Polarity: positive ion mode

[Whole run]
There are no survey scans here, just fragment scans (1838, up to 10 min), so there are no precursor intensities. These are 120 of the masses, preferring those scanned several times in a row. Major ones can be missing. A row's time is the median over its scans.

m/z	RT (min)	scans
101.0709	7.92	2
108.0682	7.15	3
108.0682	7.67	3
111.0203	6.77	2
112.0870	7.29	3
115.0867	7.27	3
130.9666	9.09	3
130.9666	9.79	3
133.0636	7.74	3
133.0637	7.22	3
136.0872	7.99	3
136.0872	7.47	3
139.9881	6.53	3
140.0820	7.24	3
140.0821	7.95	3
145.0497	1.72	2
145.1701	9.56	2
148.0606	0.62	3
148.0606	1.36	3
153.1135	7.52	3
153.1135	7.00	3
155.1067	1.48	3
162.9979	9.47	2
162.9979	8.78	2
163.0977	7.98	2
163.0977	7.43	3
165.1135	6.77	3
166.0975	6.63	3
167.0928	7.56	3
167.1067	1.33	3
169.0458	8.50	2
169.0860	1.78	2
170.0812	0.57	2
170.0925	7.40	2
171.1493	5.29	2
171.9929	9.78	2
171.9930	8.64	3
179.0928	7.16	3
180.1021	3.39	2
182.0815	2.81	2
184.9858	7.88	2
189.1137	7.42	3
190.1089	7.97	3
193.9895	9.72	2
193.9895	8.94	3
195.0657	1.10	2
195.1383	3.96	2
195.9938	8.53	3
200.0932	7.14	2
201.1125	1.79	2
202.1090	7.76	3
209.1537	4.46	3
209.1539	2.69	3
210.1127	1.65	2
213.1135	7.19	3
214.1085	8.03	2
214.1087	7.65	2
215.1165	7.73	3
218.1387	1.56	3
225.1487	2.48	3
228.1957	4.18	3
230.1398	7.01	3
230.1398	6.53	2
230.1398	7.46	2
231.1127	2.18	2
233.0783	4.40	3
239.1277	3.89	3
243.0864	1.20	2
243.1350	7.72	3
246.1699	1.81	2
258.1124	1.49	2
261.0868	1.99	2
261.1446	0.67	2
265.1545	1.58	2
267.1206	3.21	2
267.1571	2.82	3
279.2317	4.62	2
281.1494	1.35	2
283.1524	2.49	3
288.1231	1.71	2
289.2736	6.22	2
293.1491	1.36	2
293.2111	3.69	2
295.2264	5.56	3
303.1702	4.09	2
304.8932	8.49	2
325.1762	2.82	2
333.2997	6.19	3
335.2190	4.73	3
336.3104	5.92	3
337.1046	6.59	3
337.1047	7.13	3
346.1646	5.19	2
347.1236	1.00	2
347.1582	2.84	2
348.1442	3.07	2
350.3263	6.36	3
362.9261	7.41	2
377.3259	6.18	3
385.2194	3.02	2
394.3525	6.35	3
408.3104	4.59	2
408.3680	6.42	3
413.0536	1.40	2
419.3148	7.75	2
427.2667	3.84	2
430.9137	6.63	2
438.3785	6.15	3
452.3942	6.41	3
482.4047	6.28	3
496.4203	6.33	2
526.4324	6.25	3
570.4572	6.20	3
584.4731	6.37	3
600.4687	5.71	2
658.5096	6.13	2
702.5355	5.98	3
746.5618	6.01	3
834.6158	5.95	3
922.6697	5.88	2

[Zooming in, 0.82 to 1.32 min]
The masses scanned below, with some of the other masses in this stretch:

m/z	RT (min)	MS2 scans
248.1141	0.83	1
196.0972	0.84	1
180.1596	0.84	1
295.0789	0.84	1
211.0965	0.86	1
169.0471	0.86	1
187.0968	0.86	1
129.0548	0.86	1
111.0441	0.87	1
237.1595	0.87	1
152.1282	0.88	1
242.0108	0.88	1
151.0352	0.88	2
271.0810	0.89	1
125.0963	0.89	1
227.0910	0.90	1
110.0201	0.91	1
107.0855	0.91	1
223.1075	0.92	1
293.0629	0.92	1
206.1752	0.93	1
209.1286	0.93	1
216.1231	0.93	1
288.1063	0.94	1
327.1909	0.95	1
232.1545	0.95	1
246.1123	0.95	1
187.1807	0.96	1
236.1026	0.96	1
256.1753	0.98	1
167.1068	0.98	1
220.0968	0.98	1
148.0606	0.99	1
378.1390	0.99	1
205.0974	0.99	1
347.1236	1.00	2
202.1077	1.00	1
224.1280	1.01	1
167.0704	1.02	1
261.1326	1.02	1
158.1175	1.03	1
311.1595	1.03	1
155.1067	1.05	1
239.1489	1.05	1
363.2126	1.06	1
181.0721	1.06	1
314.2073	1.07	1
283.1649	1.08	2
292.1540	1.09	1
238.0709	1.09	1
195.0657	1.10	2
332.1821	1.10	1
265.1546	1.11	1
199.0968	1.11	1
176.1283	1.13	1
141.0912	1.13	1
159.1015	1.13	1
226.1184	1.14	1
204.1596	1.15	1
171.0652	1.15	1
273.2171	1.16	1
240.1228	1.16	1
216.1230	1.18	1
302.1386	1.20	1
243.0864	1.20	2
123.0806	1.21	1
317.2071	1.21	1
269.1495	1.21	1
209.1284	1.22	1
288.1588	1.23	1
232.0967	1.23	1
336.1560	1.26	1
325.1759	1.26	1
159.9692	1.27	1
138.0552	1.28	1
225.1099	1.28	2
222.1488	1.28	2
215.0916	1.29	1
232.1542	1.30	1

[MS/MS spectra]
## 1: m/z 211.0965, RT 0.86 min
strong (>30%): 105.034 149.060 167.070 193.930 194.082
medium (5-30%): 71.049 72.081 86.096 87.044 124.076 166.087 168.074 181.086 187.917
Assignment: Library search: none. No confident formula. Losses from the precursor: CH2O to 181.086. Fragments with one fitting formula: 87.044 C4H7O2+, 72.081 C4H10N+, 71.049 C4H7O+.

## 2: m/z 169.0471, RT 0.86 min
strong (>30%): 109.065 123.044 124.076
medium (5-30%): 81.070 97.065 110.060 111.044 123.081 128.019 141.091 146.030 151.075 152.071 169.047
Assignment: Ion C6H10NaO4+, likely [M+Na]+ of C6H10O4; structure open. Much of the strong signal is not assigned to this ion.

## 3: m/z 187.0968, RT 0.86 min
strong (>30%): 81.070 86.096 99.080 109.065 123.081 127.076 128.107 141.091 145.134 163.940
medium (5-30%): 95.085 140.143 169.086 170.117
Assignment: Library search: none. No confident formula. Losses from the precursor: H2O to 169.086, CH2O2 to 141.091, C2H4O2 to 127.076, CH2O2 + H2O to 123.081. Fragments with one fitting formula: 141.091 C8H13O2+, 127.076 C7H11O2+, 123.081 C8H11O+, 109.065 C7H9O+, 99.080 C6H11O+, 95.085 C7H11+, 81.070 C6H9+.

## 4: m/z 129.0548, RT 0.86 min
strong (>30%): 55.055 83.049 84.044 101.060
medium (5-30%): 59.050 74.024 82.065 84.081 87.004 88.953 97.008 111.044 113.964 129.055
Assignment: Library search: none. No confident formula. Losses from the precursor: H2O to 111.044, CO to 101.060, CH2O2 to 83.049, C2H2O3 to 55.055. Fragments with one fitting formula: 111.044 C6H7O2+, 101.060 C5H9O2+, 84.044 C4H6NO+, 83.049 C5H7O+, 74.024 C2H4NO2+, 59.050 C3H7O+, 55.055 C4H7+. Possible markers: 84.044 (glutamate or glutamine fragment).

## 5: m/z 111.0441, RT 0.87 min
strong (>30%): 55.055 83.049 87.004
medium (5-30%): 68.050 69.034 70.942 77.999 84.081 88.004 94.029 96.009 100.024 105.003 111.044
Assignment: Ion C6H7O2+, likely [M+H]+ of C6H6O2; structure open.

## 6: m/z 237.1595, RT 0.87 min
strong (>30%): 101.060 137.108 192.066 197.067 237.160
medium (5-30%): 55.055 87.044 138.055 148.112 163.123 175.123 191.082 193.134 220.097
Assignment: Ion formula probably C13H21N2O2+. Confidence 0.75.
Fragment ions:
- 237.160 C13H21N2O2+ (precursor)
- 193.134 C11H17N2O+
- 175.123 C11H15N2+
- 163.123 C10H15N2+
- 148.112 C10H14N+
- 138.055 C7H8NO2+
- 137.108 C8H13N2+
- 101.060 C5H9O2+
- 87.044 C4H7O2+
- 55.055 C4H7+

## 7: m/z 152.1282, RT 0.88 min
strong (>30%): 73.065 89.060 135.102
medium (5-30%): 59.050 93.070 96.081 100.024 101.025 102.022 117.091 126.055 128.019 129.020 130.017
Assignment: [M+NH4]+ of C6H14O3; best candidate, uncertain: 2-(2-Ethoxyethoxy)ethanol, CCOCCOCCO. Confidence 0.70. Likely class: Organooxygen compounds.
Fragment ions:
- 135.102 C6H15O3+
- 117.091 C6H13O2+
- 89.060 C4H9O2+
- 73.065 C4H9O+
- 59.050 C3H7O+
Candidates for C6H14O3 [M+NH4]+, with the chance of each:
- 2-(2-Ethoxyethoxy)ethanol, CCOCCOCCO 0.70
- something else 0.30

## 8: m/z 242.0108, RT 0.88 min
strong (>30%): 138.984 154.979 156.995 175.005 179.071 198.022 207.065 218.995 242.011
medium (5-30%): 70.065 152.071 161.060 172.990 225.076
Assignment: Probably not a sample metabolite as such: iron adduct ion, FeC8H12NO4+. This scan alone may not settle the call. Confidence 0.76.

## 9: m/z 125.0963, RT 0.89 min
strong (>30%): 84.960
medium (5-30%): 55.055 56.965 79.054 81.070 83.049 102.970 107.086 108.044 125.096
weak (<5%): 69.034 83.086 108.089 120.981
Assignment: Ion C8H13O+, likely [M+H]+ of C8H12O; structure open. Much of the strong signal is not assigned to this ion.

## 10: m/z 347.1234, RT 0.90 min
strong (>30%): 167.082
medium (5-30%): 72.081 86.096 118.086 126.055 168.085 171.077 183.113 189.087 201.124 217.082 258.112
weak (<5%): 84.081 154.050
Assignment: Ion C17H19N2O6+, likely [M+H]+ of C17H18N2O6; structure open. Confidence 0.74.
Fragment ions:
- 258.112 C15H16NO3+
- 217.082 C8H13N2O5+
- 189.087 C7H13N2O4+
- 183.113 C9H15N2O2+
- 171.077 C7H11N2O3+
- 167.082 C8H11N2O2+
- 154.050 C7H8NO3+
- 126.055 C6H8NO2+
- 118.086 C5H12NO2+
- 86.096 C5H12N+
- 84.081 C5H10N+
- 72.081 C4H10N+

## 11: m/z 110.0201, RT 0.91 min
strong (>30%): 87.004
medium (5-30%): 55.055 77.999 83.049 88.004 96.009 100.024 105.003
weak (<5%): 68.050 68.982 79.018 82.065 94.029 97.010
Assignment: Reads as inorganic or metal-containing ion. This scan alone may not settle the call. Confidence 0.89.

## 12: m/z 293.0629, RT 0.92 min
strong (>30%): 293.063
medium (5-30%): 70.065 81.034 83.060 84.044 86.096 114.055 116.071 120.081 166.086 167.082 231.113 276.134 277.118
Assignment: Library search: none. No confident formula. Fragments with one fitting formula: 116.071 C5H10NO2+, 114.055 C5H8NO2+, 86.096 C5H12N+, 84.044 C4H6NO+, 83.060 C4H7N2+, 81.034 C5H5O+, 70.065 C4H8N+. Possible markers: 86.096 (leucine or isoleucine immonium), 84.044 (glutamate or glutamine fragment), 70.065 (proline immonium).

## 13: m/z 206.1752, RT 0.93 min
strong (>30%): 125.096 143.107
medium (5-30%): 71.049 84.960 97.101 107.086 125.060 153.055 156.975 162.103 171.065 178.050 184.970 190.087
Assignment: Ion C10H24NO3+, likely [M+NH4]+ of C10H20O3; structure open. Confidence 0.81.
Fragment ions:
- 143.107 C8H15O2+
- 125.096 C8H13O+
- 107.086 C8H11+
- 97.101 C7H13+
- 71.049 C4H7O+

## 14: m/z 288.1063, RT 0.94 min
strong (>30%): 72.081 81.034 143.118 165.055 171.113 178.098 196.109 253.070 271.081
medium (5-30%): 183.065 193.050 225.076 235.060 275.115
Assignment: Ion formula probably C12H18NO7+. Confidence 0.74.
Fragment ions:
- 271.081 C12H15O7+
- 253.070 C12H13O6+
- 235.060 C12H11O5+
- 225.076 C11H13O5+
- 193.050 C10H9O4+
- 183.065 C9H11O4+
- 165.055 C9H9O3+
- 81.034 C5H5O+

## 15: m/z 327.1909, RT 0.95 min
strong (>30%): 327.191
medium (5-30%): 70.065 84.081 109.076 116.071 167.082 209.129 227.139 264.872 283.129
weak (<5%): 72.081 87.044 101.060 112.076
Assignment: Ion formula probably C16H27N2O5+. Confidence 0.59.
Fragment ions:
- 327.191 C16H27N2O5+ (precursor)
- 283.129 C13H19N2O5+
- 227.139 C11H19N2O3+
- 209.129 C11H17N2O2+
- 167.082 C8H11N2O2+
- 116.071 C5H10NO2+
- 112.076 C6H10NO+
- 109.076 C6H9N2+
- 101.060 C5H9O2+
- 87.044 C4H7O2+
- 84.081 C5H10N+
- 72.081 C4H10N+
- 70.065 C4H8N+
Candidates for C16H26N2O5 [M+H]+, with the chance of each:
- CC(C)(C)OC(=O)N1CCC(C(=O)N2CCCC2C(=O)O)CC1 0.21
- CC(C)(C)OC(=O)N1CCCC(C(=O)N2CCCC2C(=O)O)C1 0.10
- CC(C)(C)OC(=O)N1CCCC1C(=O)N1CCC(C(=O)O)CC1 0.08
- CC(C)(C)OC(=O)N1CCCC1C(=O)OC1CCN(C=O)CC1 0.04
- something else 0.57

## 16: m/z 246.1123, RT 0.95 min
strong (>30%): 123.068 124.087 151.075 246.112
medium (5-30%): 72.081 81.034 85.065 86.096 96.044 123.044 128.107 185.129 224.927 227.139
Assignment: Ion formula probably C14H16NO3+. Confidence 0.59.
Fragment ions:
- 246.112 C14H16NO3+ (precursor)
- 151.075 C9H11O2+
- 123.068 C7H9NO+•
- 123.044 C7H7O2+
- 96.044 C5H6NO+
- 85.065 C5H9O+
- 81.034 C5H5O+
- 72.081 C4H10N+

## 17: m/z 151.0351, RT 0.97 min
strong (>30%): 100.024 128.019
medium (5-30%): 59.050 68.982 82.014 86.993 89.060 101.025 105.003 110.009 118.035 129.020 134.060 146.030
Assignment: Probably not a sample metabolite as such: magnesium adduct ion, MgC5H7N2O2+. Confidence 0.79.

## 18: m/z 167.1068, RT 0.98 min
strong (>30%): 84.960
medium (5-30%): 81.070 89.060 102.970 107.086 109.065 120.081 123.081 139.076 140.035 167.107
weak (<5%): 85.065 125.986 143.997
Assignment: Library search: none. No confident formula. Losses from the precursor: C2H4 to 139.076. Fragments with one fitting formula: 123.081 C8H11O+, 120.081 C8H10N+, 109.065 C7H9O+, 107.086 C8H11+, 89.060 C4H9O2+, 81.070 C6H9+.

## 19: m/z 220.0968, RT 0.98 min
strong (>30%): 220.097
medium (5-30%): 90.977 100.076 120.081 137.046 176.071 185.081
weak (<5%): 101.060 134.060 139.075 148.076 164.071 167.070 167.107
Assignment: Ion formula C12H14NO3+; adduct and structure open. Confidence 1.00.
Fragment ions:
- 220.097 C12H14NO3+ (precursor)
- 176.071 C10H10NO2+
- 167.070 C9H11O3+
- 164.071 C9H10NO2+
- 148.076 C9H10NO+
- 139.075 C8H11O2+
- 134.060 C8H8NO+
- 120.081 C8H10N+
- 101.060 C5H9O2+
- 100.076 C5H10NO+

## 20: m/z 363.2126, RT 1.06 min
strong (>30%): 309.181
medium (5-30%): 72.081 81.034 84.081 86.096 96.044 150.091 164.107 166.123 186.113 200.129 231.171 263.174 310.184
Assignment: Ion C16H31N2O7+, likely [M+H]+ of C16H30N2O7; structure open. Confidence 0.96.
Fragment ions:
- 309.181 C16H25N2O4+
- 263.174 C15H23N2O2+
- 231.171 C11H23N2O3+
- 200.129 C10H18NO3+
- 186.113 C9H16NO3+
- 166.123 C10H16NO+
- 164.107 C10H14NO+
- 150.091 C9H12NO+
- 96.044 C5H6NO+
- 86.096 C5H12N+
- 84.081 C5H10N+
- 81.034 C5H5O+
- 72.081 C4H10N+

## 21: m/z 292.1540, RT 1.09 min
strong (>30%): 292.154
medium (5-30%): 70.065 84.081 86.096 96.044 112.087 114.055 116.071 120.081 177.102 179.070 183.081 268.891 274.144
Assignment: Ion formula C16H22NO4+; adduct and structure open. Confidence 0.98.
Fragment ions:
- 292.154 C16H22NO4+ (precursor)
- 274.144 C16H20NO3+
- 183.081 C13H11O+
- 179.070 C10H11O3+
- 120.081 C8H10N+
- 116.071 C5H10NO2+
- 114.055 C5H8NO2+
- 96.044 C5H6NO+
- 86.096 C5H12N+
- 84.081 C5H10N+
- 70.065 C4H8N+

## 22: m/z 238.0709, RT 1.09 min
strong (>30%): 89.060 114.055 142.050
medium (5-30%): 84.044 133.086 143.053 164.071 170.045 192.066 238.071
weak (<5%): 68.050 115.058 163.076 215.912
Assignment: Ion C11H12NO5+, likely [M+H]+ of C11H11NO5; structure open. Confidence 0.98. Likely class: Carboxylic acids and derivatives.
Fragment ions:
- 238.071 C11H12NO5+ (precursor)
- 192.066 C10H10NO3+
- 170.045 C7H8NO4+
- 164.071 C9H10NO2+
- 142.050 C6H8NO3+
- 114.055 C5H8NO2+
- 84.044 C4H6NO+
Candidates for C11H11NO5 [M+H]+, with the chance of each:
- O=C(CN1C(=O)CCC1C(=O)O)c1ccco1 0.43
- something else 0.57

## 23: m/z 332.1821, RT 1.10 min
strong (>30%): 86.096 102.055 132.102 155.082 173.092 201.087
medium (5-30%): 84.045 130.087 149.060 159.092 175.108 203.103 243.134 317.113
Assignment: Ion C14H26N3O6+, likely [M+H]+ of C14H25N3O6; structure open. Confidence 0.94.
Fragment ions:
- 243.134 C11H19N2O4+
- 203.103 C8H15N2O4+
- 201.087 C8H13N2O4+
- 175.108 C7H15N2O3+
- 173.092 C7H13N2O3+
- 159.092 C10H11N2+
- 155.082 C7H11N2O2+
- 149.060 C9H9O2+
- 132.102 C6H14NO2+
- 130.087 C6H12NO2+
- 102.055 C4H8NO2+
- 86.096 C5H12N+
- 84.045 C4H6NO+

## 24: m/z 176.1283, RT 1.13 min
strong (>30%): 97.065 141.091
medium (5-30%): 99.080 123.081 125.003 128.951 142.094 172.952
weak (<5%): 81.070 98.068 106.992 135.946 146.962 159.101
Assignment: Ion C8H18NO3+, likely [M+NH4]+ of C8H14O3; structure open. Confidence 0.97.
Fragment ions:
- 159.101 C8H15O3+
- 141.091 C8H13O2+
- 123.081 C8H11O+
- 99.080 C6H11O+
- 97.065 C6H9O+
- 81.070 C6H9+
Candidates for C8H14O3 [M+NH4]+, with the chance of each:
- 5-ethyl-5-[(1R)-1-hydroxyethyl]oxolan-2-one, CCC1(C(C)O)CCC(=O)O1 0.05
- 4-ethyl-5-oxohexanoic acid, CCC(CCC(=O)O)C(C)=O 0.05
- 6-(1-hydroxyethyl)-5-methyloxan-2-one, CC(O)C1OC(=O)CCC1C 0.04
- something else 0.86

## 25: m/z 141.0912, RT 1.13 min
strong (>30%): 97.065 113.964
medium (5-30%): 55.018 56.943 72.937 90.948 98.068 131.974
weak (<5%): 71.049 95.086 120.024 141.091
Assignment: Ion formula C8H13O2+; adduct and structure open. Confidence 1.00.
Fragment ions:
- 141.091 C8H13O2+ (precursor)
- 97.065 C6H9O+
- 55.018 C3H3O+
Candidates for C8H12O2 [M+H]+, with the chance of each:
- ethenyl hex-2-enoate, C=COC(=O)C=CCCC 0.23
- 6-ethenoxyhex-1-en-3-one, C=COCCCC(=O)C=C 0.07
- CCCC=CC(=O)CC=O (in silico) 0.05
- 5-oxooct-6-enal, CC=CC(=O)CCCC=O 0.04
- ethenyl 4-methylpent-2-enoate, C=COC(=O)C=CC(C)C 0.04
- something else 0.57

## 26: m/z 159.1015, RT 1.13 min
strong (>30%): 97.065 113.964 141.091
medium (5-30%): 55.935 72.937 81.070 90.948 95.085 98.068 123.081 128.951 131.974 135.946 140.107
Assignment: Comes out with scan 24, and together they fit one molecule, C8H14O3, as [M+NH4]+ there and [M+H]+ here. So this ion is probably C8H15O3+.
Fragment ions:
- 141.091 C8H13O2+
- 123.081 C8H11O+
- 97.065 C6H9O+
- 95.085 C7H11+
- 81.070 C6H9+

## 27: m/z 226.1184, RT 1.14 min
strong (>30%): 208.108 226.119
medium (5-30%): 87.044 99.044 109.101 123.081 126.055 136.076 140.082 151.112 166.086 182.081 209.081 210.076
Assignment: Ion C10H16N3O3+, likely [M+H]+ of C10H15N3O3; structure open. Confidence 0.90.
Fragment ions:
- 226.119 C10H16N3O3+ (precursor)
- 208.108 C10H14N3O2+
- 182.081 C9H12NO3+
- 166.086 C9H12NO2+
- 140.082 C6H10N3O+
- 136.076 C8H10NO+
- 126.055 C6H8NO2+
- 123.081 C8H11O+
- 109.101 C8H13+
- 99.044 C5H7O2+
- 87.044 C4H7O2+

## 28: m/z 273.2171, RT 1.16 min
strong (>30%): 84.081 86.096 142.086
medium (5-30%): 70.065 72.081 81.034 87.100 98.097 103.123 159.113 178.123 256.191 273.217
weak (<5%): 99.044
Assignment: Ion C14H29N2O3+, likely [M+H]+ of C14H28N2O3; structure open. Confidence 0.86.
Fragment ions:
- 273.217 C14H29N2O3+ (precursor)
- 256.191 C14H26NO3+
- 178.123 C11H16NO+
- 159.113 C7H15N2O2+
- 142.086 C7H12NO2+
- 103.123 C5H15N2+
- 99.044 C5H7O2+
- 98.097 C6H12N+
- 86.096 C5H12N+
- 84.081 C5H10N+
- 81.034 C5H5O+
- 72.081 C4H10N+
- 70.065 C4H8N+

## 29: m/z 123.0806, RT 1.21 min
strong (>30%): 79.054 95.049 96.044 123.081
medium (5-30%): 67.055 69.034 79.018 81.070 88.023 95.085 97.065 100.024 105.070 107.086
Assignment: Ion formula C8H11O+; adduct and structure open. Possibly formed in the source. Confidence 0.99.
Fragment ions:
- 123.081 C8H11O+ (precursor)
- 105.070 C8H9+
- 97.065 C6H9O+
- 95.085 C7H11+
- 95.049 C6H7O+
- 81.070 C6H9+
- 79.054 C6H7+
- 79.018 C5H3O+
- 69.034 C4H5O+
- 67.055 C5H7+

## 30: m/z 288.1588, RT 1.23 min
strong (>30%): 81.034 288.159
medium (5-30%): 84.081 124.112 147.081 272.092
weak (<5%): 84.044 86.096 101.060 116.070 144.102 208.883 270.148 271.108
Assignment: Ion C17H22NO3+, likely [M+H]+ of C17H21NO3; structure open. Confidence 0.70.
Fragment ions:
- 288.159 C17H22NO3+ (precursor)
- 270.148 C17H20NO2+
- 147.081 C10H11O+
- 124.112 C8H14N+
- 101.060 C5H9O2+
- 84.081 C5H10N+
- 81.034 C5H5O+
Candidates for C17H21NO3 [M+H]+, with the chance of each:
- C=CCc1ccccc1OCC(O)CNCc1ccco1 0.16
- something else 0.84

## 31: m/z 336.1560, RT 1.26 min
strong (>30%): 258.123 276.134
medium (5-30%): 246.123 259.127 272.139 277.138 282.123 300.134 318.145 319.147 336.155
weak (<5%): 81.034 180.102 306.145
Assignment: Ion C16H22N3O5+, likely [M+H]+ of C16H21N3O5; structure open. Confidence 0.94.
Fragment ions:
- 336.155 C16H22N3O5+ (precursor)
- 318.145 C16H20N3O4+
- 306.145 C15H20N3O4+
- 300.134 C16H18N3O3+
- 282.123 C16H16N3O2+
- 276.134 C14H18N3O3+
- 272.139 C15H18N3O2+
- 258.123 C14H16N3O2+
- 246.123 C13H16N3O2+
- 180.102 C10H14NO2+
- 81.034 C5H5O+

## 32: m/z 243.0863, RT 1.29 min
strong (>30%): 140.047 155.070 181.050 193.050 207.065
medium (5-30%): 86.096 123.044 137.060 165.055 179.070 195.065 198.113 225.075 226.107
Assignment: Formula C11H14O6 ([M+H]+), rings plus double bonds: 5. No structure assigned.
Fragment ions:
- 225.075 C11H13O5+
- 207.065 C11H11O4+
- 195.065 C10H11O4+
- 193.050 C10H9O4+
- 181.050 C9H9O4+
- 179.070 C10H11O3+
- 165.055 C9H9O3+
- 155.070 C8H11O3+
- 140.047 C7H8O3+•
- 137.060 C8H9O2+
- 123.044 C7H7O2+

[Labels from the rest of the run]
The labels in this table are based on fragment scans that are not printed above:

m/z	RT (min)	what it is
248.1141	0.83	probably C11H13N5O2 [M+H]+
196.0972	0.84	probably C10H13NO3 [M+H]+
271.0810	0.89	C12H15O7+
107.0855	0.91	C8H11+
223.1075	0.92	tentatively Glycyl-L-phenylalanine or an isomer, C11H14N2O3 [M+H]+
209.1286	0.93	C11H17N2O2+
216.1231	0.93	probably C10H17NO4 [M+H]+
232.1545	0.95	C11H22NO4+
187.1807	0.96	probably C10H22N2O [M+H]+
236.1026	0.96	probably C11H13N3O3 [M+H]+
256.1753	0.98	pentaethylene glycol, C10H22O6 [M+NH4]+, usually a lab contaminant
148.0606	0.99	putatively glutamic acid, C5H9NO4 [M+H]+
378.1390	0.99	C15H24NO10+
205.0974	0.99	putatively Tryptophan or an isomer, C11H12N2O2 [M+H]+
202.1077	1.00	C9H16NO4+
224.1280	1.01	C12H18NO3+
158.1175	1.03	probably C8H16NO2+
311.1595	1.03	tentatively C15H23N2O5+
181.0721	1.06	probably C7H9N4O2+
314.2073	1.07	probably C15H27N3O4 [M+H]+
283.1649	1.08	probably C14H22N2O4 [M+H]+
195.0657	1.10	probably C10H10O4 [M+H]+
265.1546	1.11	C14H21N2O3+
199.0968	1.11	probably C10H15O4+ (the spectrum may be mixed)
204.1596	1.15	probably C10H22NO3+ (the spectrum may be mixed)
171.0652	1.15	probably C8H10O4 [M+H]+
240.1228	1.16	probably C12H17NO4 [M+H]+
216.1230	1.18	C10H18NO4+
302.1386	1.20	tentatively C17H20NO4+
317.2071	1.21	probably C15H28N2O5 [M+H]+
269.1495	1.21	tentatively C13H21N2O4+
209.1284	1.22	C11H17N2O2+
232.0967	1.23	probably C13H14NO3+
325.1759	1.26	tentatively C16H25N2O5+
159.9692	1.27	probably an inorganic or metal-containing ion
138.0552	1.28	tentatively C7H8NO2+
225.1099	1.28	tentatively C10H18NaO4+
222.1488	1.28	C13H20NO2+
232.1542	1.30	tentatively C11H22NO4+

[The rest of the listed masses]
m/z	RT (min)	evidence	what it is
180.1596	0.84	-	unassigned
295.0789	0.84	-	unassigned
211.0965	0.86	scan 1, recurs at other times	unassigned (perhaps background, or a peak's tail)
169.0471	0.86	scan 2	probably C6H10O4 [M+Na]+ (the spectrum may be mixed)
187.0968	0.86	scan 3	unassigned
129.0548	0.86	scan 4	unassigned
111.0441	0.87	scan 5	probably C6H6O2 [M+H]+
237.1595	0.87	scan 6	tentatively C13H21N2O2+
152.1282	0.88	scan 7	tentatively 2-(2-Ethoxyethoxy)ethanol, C6H14O3 [M+NH4]+, usually a lab contaminant
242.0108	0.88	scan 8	probably an iron adduct ion
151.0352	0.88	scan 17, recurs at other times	probably a magnesium adduct ion (perhaps background, or a peak's tail)
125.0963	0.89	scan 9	probably C8H12O [M+H]+ (the spectrum may be mixed)
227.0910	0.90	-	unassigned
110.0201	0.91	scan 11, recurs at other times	probably an inorganic or metal-containing ion (perhaps background, or a peak's tail)
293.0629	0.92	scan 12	unassigned
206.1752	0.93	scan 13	probably C10H20O3 [M+NH4]+
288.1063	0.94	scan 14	tentatively C12H18NO7+
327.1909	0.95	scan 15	tentatively C16H27N2O5+
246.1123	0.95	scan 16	tentatively C14H16NO3+
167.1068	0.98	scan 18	unassigned
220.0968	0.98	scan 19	C12H14NO3+
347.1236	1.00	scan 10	probably C17H18N2O6 [M+H]+
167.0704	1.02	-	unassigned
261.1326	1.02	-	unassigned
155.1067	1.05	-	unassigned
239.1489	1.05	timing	probably [M+H]+ of the molecule that gives 256.1753 (pentaethylene glycol), usually a lab contaminant
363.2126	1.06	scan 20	probably C16H30N2O7 [M+H]+
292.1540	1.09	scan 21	C16H22NO4+
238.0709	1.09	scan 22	probably C11H11NO5 [M+H]+
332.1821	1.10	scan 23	probably C14H25N3O6 [M+H]+
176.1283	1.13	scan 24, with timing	probably [M+NH4]+ of the molecule that gives 159.1015 (C8H14O3)
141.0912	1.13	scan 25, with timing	probably [M+H-H2O]+ of the molecule that gives 159.1015 (C8H14O3)
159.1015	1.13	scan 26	probably C8H14O3 [M+H]+
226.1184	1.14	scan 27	probably C10H15N3O3 [M+H]+
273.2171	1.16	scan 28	probably C14H28N2O3 [M+H]+
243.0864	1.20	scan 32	probably C11H14O6 [M+H]+
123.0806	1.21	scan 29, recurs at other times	C8H11O+ (perhaps background, or a peak's tail)
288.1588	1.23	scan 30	probably C17H21NO3 [M+H]+
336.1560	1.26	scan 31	probably C16H21N3O5 [M+H]+
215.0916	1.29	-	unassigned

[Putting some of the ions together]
- At 0.98 min, 2 masses probably come from one molecule, pentaethylene glycol (C10H22O6), usually a lab contaminant: 256.1753 [M+NH4]+ and 239.1489 [M+H]+.
- At 1.13 min, 3 masses probably come from one molecule, C8H14O3: 159.1015 [M+H]+, 176.1283 [M+NH4]+ and 141.0912 [M+H-H2O]+.